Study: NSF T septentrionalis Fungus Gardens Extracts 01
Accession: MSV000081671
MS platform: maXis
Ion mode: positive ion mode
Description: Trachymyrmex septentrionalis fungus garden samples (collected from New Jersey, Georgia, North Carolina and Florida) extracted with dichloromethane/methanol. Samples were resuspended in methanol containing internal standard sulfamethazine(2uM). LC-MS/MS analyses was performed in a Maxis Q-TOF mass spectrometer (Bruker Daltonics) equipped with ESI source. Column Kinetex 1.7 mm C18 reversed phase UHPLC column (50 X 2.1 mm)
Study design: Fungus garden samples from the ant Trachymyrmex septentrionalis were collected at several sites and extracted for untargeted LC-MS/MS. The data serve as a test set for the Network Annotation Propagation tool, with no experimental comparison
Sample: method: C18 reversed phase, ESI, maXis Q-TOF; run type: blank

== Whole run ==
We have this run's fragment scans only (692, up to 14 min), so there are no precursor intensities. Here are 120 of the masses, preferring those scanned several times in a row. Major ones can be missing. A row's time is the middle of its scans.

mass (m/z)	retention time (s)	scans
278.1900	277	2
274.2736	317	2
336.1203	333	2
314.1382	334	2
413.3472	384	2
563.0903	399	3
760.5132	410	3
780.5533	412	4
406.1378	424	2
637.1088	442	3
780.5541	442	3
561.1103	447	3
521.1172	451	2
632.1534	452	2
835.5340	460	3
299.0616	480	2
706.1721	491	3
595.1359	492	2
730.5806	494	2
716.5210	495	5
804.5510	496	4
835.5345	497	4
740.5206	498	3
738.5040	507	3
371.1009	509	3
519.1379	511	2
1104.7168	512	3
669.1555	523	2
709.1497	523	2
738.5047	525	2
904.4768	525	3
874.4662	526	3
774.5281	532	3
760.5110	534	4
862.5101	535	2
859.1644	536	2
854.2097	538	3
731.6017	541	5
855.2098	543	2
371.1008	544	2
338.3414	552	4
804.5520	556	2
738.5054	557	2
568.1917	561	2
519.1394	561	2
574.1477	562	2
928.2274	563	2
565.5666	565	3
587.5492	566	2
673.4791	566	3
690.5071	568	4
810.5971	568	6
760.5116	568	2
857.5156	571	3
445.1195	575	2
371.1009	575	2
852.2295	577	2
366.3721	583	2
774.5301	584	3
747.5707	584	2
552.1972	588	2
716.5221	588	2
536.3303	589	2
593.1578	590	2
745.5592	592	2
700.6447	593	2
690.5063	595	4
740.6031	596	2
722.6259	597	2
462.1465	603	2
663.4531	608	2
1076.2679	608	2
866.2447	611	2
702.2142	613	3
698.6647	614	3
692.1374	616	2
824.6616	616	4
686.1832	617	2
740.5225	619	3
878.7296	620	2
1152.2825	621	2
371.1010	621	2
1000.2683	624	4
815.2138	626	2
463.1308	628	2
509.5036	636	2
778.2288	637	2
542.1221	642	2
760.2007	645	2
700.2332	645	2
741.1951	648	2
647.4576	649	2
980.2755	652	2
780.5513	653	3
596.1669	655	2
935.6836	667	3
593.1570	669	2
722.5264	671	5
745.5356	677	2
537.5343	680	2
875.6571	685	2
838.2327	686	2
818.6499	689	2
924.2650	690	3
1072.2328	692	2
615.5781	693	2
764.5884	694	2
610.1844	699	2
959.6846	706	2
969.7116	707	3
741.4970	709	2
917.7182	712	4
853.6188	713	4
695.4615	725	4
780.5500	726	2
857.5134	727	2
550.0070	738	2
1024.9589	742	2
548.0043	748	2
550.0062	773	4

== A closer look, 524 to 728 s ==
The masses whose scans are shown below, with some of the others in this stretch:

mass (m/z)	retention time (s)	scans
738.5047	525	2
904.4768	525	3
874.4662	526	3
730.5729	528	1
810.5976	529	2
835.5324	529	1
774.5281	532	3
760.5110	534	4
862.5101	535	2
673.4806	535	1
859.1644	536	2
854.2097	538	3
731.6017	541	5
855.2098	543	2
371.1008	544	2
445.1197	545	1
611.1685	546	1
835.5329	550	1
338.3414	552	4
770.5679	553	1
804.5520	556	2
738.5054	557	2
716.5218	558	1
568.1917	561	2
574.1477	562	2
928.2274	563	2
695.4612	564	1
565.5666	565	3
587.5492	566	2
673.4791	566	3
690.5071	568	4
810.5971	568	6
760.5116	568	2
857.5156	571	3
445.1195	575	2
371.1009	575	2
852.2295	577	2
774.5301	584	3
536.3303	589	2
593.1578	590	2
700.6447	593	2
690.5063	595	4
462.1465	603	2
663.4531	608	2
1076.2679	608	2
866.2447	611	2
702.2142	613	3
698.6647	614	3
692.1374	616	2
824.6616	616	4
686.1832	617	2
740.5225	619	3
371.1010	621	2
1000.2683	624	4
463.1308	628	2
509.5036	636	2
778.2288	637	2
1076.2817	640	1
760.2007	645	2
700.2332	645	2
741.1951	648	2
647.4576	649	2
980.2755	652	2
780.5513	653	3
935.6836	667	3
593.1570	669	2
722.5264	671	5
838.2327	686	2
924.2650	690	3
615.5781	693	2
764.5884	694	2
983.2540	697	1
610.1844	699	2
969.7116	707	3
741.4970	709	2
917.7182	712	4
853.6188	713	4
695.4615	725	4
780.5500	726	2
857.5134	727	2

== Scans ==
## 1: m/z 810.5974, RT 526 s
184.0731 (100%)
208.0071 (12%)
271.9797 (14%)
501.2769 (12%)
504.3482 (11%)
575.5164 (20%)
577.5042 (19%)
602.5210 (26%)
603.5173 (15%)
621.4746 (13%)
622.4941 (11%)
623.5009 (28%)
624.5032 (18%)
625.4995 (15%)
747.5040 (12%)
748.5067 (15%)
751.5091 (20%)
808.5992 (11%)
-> Level 3: PC 38:4 | C46H84NO8P | [M+H]+.
Peaks:
  623.5009 = C34H72O7P+
  622.4941 = C37H69NO4P+
  575.5164 = C34H72O4P+
  184.0731 = C5H15NO4P+

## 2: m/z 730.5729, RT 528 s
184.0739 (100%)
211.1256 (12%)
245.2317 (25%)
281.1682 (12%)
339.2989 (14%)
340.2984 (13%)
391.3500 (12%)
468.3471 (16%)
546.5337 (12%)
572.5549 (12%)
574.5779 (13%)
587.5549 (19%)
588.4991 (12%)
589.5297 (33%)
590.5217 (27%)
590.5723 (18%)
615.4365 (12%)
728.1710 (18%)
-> Ion formula probably C41H81NO7P+. This scan alone may not settle the call.

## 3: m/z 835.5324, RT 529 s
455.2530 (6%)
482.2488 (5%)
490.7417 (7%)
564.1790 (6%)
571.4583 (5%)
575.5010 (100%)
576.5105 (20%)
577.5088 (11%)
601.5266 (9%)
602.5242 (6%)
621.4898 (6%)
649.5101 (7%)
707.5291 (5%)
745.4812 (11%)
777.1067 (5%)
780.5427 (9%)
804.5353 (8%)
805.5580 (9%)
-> Likely the lipid PI 34:2 (C43H79O13P, [M+H]+). (p = 0.74).
Peaks:
  745.4812 = C43H70O8P+
  621.4898 = C41H65O4+
  576.5105 = C37H68O4+•
  575.5010 = C37H67O4+
  571.4583 = C33H63O7+

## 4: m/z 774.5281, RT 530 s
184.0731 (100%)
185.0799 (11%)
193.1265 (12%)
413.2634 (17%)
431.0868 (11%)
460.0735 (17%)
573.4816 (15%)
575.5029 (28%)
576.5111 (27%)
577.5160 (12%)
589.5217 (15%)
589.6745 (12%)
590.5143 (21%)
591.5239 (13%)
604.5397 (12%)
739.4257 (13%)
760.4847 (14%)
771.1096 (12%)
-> Likely the lipid PS 35:2 (C41H76NO10P, [M+H]+). (p = 0.74).
Peaks:
  590.5143 = C37H68NO4+
  575.5029 = C37H67O4+
  185.0799 = C9H13O4+
  184.0731 = C5H15NO4P+

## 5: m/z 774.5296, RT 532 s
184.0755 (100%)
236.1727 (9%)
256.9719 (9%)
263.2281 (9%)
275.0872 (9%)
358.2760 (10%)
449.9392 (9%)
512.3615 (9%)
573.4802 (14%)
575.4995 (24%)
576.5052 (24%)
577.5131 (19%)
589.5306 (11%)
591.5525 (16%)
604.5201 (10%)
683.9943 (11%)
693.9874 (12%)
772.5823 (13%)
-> A weak lead: PS 35:2, C41H76NO10P, [M+H]+. This scan alone may not settle the call. (p = 0.69).
Peaks:
  589.5306 = C35H74O4P+
  184.0755 = C12H10NO+

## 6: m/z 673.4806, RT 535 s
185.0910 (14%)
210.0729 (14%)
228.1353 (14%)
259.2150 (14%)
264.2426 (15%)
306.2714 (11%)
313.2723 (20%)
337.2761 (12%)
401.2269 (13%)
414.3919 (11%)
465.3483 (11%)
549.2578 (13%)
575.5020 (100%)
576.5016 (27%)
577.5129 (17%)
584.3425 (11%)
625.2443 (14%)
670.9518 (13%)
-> Ion C37H70O8P+, likely [M+H]+ of C37H69O8P; structure open.

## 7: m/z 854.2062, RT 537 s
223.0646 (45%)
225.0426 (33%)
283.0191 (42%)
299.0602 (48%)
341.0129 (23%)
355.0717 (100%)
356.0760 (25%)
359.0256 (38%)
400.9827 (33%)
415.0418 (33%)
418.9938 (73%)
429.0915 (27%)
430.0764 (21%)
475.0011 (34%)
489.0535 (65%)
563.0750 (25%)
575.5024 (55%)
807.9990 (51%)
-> Reads as siloxane background ion. This scan alone may not settle the call. (p = 0.92)

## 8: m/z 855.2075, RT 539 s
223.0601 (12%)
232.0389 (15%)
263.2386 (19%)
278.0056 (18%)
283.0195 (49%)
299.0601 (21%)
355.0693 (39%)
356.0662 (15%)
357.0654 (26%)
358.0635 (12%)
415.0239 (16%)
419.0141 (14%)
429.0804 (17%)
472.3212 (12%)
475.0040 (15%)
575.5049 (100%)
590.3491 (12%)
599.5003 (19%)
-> Ion formula probably C42H40NaO18+. This scan alone may not settle the call.

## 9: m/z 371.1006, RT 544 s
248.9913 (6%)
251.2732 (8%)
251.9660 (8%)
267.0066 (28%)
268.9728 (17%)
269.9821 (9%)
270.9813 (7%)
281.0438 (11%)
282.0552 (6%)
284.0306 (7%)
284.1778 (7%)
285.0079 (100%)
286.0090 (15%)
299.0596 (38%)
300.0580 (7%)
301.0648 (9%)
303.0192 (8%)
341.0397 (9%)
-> Reads as siloxane background ion. (p = 0.95)

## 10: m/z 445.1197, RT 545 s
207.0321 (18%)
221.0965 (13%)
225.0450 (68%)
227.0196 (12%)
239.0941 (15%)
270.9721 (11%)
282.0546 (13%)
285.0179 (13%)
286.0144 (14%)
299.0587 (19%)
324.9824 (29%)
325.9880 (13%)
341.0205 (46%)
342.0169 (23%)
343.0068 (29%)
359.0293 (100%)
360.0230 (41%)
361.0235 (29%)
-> Reads as siloxane background ion. (p = 0.95)

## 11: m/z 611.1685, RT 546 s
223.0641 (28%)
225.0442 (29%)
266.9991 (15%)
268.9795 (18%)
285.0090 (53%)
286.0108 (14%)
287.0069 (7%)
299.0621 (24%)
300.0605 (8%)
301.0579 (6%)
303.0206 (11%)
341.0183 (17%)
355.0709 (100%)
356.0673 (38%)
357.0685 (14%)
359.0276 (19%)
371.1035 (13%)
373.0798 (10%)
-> Reads as siloxane background ion. (p = 0.95)

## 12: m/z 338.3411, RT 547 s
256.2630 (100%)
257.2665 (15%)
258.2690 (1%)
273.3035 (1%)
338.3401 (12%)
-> Likely N-cyclohexylhexadecanamide, CCCCCCCCCCCCCCCC(=O)NC1CCCCC1 or a close isomer (C22H43NO, [M+H]+). (p = 0.74). Likely class: Fatty Acyls.
Peaks:
  338.3401 = C22H44NO+ precursor
  256.2630 = C16H34NO+ loss of C6H10

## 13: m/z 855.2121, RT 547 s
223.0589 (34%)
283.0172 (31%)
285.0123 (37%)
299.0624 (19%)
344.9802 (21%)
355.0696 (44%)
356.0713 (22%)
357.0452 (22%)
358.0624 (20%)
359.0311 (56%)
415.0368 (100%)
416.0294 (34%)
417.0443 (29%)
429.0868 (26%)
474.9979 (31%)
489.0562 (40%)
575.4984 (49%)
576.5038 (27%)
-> Ion formula probably C42H40NaO18+. This scan alone may not settle the call. (p = 0.76).
Peaks:
  489.0562 = C27H14NaO8+
  357.0452 = C14H13O11+
  223.0589 = C11H11O5+

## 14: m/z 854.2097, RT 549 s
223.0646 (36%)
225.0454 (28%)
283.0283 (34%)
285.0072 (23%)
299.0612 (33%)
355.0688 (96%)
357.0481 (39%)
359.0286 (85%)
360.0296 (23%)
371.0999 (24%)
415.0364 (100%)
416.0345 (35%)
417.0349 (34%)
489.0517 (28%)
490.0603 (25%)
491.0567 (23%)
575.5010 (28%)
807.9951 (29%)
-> Reads as siloxane background ion. (p = 0.95)

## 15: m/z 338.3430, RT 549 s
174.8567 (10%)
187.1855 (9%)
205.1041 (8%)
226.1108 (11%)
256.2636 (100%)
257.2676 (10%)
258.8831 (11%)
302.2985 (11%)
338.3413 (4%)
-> Likely N-cyclohexylhexadecanamide, CCCCCCCCCCCCCCCC(=O)NC1CCCCC1 or a close isomer (C22H43NO, [M+H]+). (p = 0.70). Likely class: Fatty Acyls. This scan alone may not settle the call.
Peaks:
  338.3413 = C22H44NO+ precursor
  256.2636 = C16H34NO+ loss of C6H10

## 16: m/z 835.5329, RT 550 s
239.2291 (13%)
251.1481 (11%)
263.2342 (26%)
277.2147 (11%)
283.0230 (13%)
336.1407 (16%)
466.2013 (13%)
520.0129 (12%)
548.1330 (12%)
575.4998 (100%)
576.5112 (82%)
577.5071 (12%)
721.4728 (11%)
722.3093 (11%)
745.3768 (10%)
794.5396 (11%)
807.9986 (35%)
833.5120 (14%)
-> Ion formula probably C43H80O13P+.

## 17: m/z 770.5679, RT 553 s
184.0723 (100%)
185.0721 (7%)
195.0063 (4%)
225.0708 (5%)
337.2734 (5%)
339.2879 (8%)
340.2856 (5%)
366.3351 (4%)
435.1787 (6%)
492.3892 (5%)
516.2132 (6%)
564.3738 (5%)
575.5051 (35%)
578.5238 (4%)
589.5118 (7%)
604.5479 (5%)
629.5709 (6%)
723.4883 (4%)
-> Ion formula probably C43H81NO8P+. (p = 0.89). Likely class: Glycerophospholipids.
Peaks:
  578.5238 = C33H73NO4P+
  366.3351 = C23H44NO2+
  340.2856 = C20H38NO3+
  339.2879 = C21H39O3+
  337.2734 = C21H37O3+
  184.0723 = C5H15NO4P+

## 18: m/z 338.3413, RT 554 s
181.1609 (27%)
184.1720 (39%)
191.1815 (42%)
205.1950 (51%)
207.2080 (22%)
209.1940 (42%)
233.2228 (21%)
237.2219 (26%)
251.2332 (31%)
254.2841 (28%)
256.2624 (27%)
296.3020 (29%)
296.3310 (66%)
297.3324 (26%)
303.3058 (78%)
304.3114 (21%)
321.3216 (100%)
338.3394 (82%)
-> Ion formula probably C22H44NO+. Much of the strong signal is not assigned to this ion.

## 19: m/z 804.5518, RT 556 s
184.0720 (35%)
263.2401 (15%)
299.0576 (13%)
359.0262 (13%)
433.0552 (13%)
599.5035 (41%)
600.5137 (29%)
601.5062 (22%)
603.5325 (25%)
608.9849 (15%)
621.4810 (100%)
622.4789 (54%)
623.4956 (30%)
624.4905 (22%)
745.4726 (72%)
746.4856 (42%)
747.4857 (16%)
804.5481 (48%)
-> A weak lead: PC 38:7, C46H78NO8P, [M+H]+. (p = 0.62).
Peaks:
  804.5481 = C46H79NO8P+ precursor
  747.4857 = C42H70NO8P+•
  746.4856 = C43H71O8P+•
  622.4789 = C33H69NO7P+
  603.5325 = C39H71O4+
  599.5035 = C39H67O4+

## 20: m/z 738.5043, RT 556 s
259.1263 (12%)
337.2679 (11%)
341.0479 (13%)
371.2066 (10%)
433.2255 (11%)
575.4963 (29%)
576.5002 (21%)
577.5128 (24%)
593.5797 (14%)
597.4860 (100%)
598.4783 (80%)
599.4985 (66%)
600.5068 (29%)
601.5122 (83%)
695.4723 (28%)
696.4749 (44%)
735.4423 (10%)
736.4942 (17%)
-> A weak lead: PE 34:2, C39H74NO8P, [M+Na]+. (p = 0.57).
Peaks:
  599.4985 = C37H68NaO4+

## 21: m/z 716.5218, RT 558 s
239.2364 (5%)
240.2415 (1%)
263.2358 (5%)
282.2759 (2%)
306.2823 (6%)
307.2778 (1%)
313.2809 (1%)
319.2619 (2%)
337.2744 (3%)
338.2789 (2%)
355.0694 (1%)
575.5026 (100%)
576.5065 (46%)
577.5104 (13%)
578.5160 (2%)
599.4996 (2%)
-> Elutes with scan 20, and together they fit one molecule, C39H74NO8P, as [M+Na]+ there and [M+H]+ here. phosphatidylethanolamine; PE 34:2; C39H74NO8P; [M+H]+.
Peaks:
  575.5026 = C37H67O4+
  263.2358 = C18H31O+
  239.2364 = C16H31O+

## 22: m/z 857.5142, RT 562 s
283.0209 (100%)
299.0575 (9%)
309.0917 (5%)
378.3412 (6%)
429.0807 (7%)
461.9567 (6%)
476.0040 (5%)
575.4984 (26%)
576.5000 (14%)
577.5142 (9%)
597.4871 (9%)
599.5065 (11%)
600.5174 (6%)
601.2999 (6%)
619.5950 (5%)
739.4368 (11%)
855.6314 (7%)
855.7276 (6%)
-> Ion C43H79NaO13P+, likely [M+Na]+ of C43H79O13P; structure open. (p = 0.86). Likely class: Glycerophospholipids.
Peaks:
  601.2999 = C26H50O13P+
  577.5142 = C35H70NaO4+
  575.4984 = C35H68NaO4+
  309.0917 = C22H13O2+

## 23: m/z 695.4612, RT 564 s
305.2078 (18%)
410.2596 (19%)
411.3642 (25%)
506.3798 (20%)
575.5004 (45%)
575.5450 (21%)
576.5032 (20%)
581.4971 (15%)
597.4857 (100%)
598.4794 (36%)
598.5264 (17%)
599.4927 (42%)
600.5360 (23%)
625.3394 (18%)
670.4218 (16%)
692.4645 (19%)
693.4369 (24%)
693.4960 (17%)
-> Likely the lipid PA 34:2 (C37H69O8P, [M+Na]+).

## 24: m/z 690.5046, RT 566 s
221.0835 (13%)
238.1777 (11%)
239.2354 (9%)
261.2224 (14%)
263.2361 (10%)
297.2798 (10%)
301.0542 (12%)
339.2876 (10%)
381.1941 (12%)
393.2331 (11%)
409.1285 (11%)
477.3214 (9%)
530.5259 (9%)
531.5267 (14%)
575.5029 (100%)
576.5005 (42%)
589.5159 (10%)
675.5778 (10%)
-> Elutes with scan 23, and together they fit one molecule, C37H69O8P, as [M+Na]+ there and [M+NH4]+ here. The ion is then C37H73NO8P+.
Peaks:
  576.5005 = C36H66NO4+
  339.2876 = C21H39O3+
  297.2798 = C19H37O2+
  263.2361 = C18H31O+
  221.0835 = C15H11NO+•

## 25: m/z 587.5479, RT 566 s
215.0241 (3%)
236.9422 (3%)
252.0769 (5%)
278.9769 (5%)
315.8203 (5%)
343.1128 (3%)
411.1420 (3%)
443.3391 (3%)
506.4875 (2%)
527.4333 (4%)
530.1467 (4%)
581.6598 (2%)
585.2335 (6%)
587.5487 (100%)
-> The ion is C36H72N2NaO2+. This ion alone may not settle the call.

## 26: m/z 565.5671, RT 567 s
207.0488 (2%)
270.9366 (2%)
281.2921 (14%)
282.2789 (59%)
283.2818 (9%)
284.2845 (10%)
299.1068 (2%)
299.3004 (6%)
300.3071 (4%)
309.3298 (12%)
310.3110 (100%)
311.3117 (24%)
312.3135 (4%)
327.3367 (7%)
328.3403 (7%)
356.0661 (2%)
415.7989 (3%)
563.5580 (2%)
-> Likely N-[2-(hexadecanoylamino)ethyl]octadecanamide, CCCCCCCCCCCCCCCCCC(=O)NCCNC(=O)CCCCCCCCCCCCCCC or a close isomer (C36H72N2O2, [M+H]+). (p = 0.73). Likely class: Fatty Acyls. This scan alone may not settle the call.
Peaks:
  327.3367 = C20H43N2O+
  310.3110 = C20H40NO+
  282.2789 = C18H36NO+

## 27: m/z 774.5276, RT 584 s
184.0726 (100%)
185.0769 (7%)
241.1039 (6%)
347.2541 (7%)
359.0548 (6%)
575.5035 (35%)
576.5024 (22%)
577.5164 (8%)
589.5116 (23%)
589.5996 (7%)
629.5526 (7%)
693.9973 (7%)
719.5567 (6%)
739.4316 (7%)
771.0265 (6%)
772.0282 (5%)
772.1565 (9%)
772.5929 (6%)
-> Ion C41H77NO10P+, likely [M+H]+ of C41H76NO10P; structure open. (p = 0.92). Likely class: Glycerophospholipids.
Peaks:
  577.5164 = C37H69O4+
  575.5035 = C37H67O4+
  184.0726 = C5H15NO4P+

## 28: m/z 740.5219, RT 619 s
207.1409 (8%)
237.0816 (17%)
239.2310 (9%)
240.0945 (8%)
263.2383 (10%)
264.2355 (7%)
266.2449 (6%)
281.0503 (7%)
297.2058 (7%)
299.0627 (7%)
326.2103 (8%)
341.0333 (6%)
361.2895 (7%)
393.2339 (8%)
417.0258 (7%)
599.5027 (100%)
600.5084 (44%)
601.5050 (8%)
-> The ion is C41H75NO8P+. (p = 0.98). Likely class: Glycerophospholipids.
Peaks:
  599.5027 = C39H67O4+
  361.2895 = C27H37+
  297.2058 = C17H29O4+

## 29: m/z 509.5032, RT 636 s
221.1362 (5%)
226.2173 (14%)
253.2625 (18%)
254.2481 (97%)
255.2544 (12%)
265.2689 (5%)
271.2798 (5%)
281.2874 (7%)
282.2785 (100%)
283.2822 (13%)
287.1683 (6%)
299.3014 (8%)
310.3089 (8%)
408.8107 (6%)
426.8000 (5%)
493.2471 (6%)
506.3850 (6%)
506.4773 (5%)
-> Ion C32H65N2O2+, likely [M+H]+ of C32H64N2O2; structure open. (p = 0.91). Likely class: Fatty Acyls.
Peaks:
  310.3089 = C20H40NO+
  282.2785 = C18H36NO+
  254.2481 = C16H32NO+
  253.2625 = C16H33N2+
  226.2173 = C14H28NO+
Possible structures for C32H64N2O2 [M+H]+ (probability):
  N-[2-(tetradecanoylamino)ethyl]hexadecanamide, CCCCCCCCCCCCCCCC(=O)NCCNC(=O)CCCCCCCCCCCCC, p=0.50
  not listed, p=0.50

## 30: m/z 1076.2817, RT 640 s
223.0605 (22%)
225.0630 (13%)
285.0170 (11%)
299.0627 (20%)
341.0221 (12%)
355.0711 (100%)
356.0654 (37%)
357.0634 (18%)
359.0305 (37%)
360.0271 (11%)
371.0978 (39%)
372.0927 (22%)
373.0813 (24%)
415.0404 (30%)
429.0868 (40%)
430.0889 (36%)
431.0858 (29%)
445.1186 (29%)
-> Reads as siloxane background ion. (p = 0.95)

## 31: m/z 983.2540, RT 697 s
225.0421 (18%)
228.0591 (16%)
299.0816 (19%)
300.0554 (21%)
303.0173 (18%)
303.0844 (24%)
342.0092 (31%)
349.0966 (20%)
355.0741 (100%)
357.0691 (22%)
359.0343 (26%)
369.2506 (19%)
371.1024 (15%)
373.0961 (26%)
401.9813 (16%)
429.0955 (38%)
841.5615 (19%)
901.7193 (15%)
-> Reads as siloxane background ion. This scan alone may not settle the call. (p = 0.93)

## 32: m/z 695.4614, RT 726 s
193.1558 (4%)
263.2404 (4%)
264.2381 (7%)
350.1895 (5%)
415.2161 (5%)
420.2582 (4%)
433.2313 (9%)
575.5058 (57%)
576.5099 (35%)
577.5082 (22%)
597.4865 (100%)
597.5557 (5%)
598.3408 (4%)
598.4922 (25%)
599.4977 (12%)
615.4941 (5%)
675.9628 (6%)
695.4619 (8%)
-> [M+Na]+ of PA 34:2, C37H69O8P. (p = 0.91).
Peaks:
  695.4619 = C37H69NaO8P+ precursor
  615.4941 = C37H68NaO5+ loss of HPO3
  597.4865 = C37H66NaO4+ loss of H3PO4
  433.2313 = C19H39NaO7P+
  193.1558 = C11H22NaO+

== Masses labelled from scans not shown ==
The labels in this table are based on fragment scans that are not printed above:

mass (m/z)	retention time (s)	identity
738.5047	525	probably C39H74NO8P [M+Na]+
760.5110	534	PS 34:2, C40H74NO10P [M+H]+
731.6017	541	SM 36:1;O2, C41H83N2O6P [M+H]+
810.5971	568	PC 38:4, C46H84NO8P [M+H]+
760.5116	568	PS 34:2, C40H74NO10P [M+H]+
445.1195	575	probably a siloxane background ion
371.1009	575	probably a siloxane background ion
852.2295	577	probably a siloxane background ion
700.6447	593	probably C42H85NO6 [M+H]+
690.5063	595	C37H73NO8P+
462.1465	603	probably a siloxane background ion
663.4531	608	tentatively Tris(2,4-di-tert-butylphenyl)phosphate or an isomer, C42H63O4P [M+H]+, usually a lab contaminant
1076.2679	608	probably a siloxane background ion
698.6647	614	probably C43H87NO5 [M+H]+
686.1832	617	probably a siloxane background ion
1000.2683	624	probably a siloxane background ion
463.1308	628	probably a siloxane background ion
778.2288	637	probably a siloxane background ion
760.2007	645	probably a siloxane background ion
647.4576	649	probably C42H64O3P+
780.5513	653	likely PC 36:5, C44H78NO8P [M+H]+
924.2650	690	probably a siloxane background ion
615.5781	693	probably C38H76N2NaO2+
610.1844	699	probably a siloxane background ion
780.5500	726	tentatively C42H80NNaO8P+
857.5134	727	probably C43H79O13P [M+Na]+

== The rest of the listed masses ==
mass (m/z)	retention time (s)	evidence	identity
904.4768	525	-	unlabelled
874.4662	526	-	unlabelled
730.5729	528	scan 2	tentatively C41H81NO7P+
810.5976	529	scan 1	PC 38:4, C46H84NO8P [M+H]+
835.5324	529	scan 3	likely PI 34:2, C43H79O13P [M+H]+
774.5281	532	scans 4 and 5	likely PS 35:2, C41H76NO10P [M+H]+
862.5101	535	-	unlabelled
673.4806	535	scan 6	probably C37H69O8P [M+H]+
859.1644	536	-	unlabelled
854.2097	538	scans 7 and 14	probably a siloxane background ion
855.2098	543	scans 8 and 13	tentatively C42H40NaO18+
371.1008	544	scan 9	probably a siloxane background ion
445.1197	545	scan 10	probably a siloxane background ion
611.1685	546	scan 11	probably a siloxane background ion
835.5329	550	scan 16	tentatively C43H80O13P+
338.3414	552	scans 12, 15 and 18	likely N-cyclohexylhexadecanamide or an isomer, C22H43NO [M+H]+, usually a lab contaminant
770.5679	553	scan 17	tentatively C43H81NO8P+
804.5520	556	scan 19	tentatively PC 38:7, C46H78NO8P [M+H]+
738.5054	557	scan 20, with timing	probably [M+Na]+ of the molecule that gives 716.5218 (PE 34:2)
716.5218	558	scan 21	PE 34:2, C39H74NO8P [M+H]+
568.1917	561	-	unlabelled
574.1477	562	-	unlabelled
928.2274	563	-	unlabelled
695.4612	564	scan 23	likely PA 34:2, C37H69O8P [M+Na]+
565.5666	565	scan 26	likely N-[2-(hexadecanoylamino)ethyl]octadecanamide or an isomer, C36H72N2O2 [M+H]+, usually a lab contaminant
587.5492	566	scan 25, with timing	probably [M+Na]+ of the molecule that gives 565.5666 (likely N-[2-(hexadecanoylamino)ethyl]octadecanamide or an isomer), usually a lab contaminant
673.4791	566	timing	probably [M+H]+ of the molecule that gives 695.4612 (likely PA 34:2)
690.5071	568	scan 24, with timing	probably [M+NH4]+ of the molecule that gives 695.4612 (likely PA 34:2)
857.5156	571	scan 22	probably C43H79O13P [M+Na]+
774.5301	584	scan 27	probably C41H76NO10P [M+H]+
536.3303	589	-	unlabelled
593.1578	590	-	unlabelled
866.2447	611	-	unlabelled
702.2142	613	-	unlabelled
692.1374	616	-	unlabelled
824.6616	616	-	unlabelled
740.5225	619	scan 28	C41H75NO8P+
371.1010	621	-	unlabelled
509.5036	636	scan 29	probably C32H64N2O2 [M+H]+
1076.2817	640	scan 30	probably a siloxane background ion
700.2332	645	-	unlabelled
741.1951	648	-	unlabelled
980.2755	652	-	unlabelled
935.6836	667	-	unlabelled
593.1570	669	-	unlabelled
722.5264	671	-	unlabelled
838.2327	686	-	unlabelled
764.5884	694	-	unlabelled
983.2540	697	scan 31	probably a siloxane background ion
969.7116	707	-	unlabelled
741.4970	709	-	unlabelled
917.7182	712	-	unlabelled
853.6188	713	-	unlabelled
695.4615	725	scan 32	PA 34:2, C37H69O8P [M+Na]+

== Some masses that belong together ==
- At 558 s, 2 masses probably come from one molecule, PE 34:2 (C39H74NO8P): 716.5218 [M+H]+ and 738.5054 [M+Na]+.
- At 564 s, 3 masses probably come from one molecule, likely PA 34:2 (C37H69O8P): 695.4612 [M+Na]+, 673.4791 [M+H]+ and 690.5071 [M+NH4]+.
- At 565 s, 2 masses probably come from one molecule, likely N-[2-(hexadecanoylamino)ethyl]octadecanamide or an isomer (C36H72N2O2), usually a lab contaminant: 565.5666 [M+H]+ and 587.5492 [M+Na]+.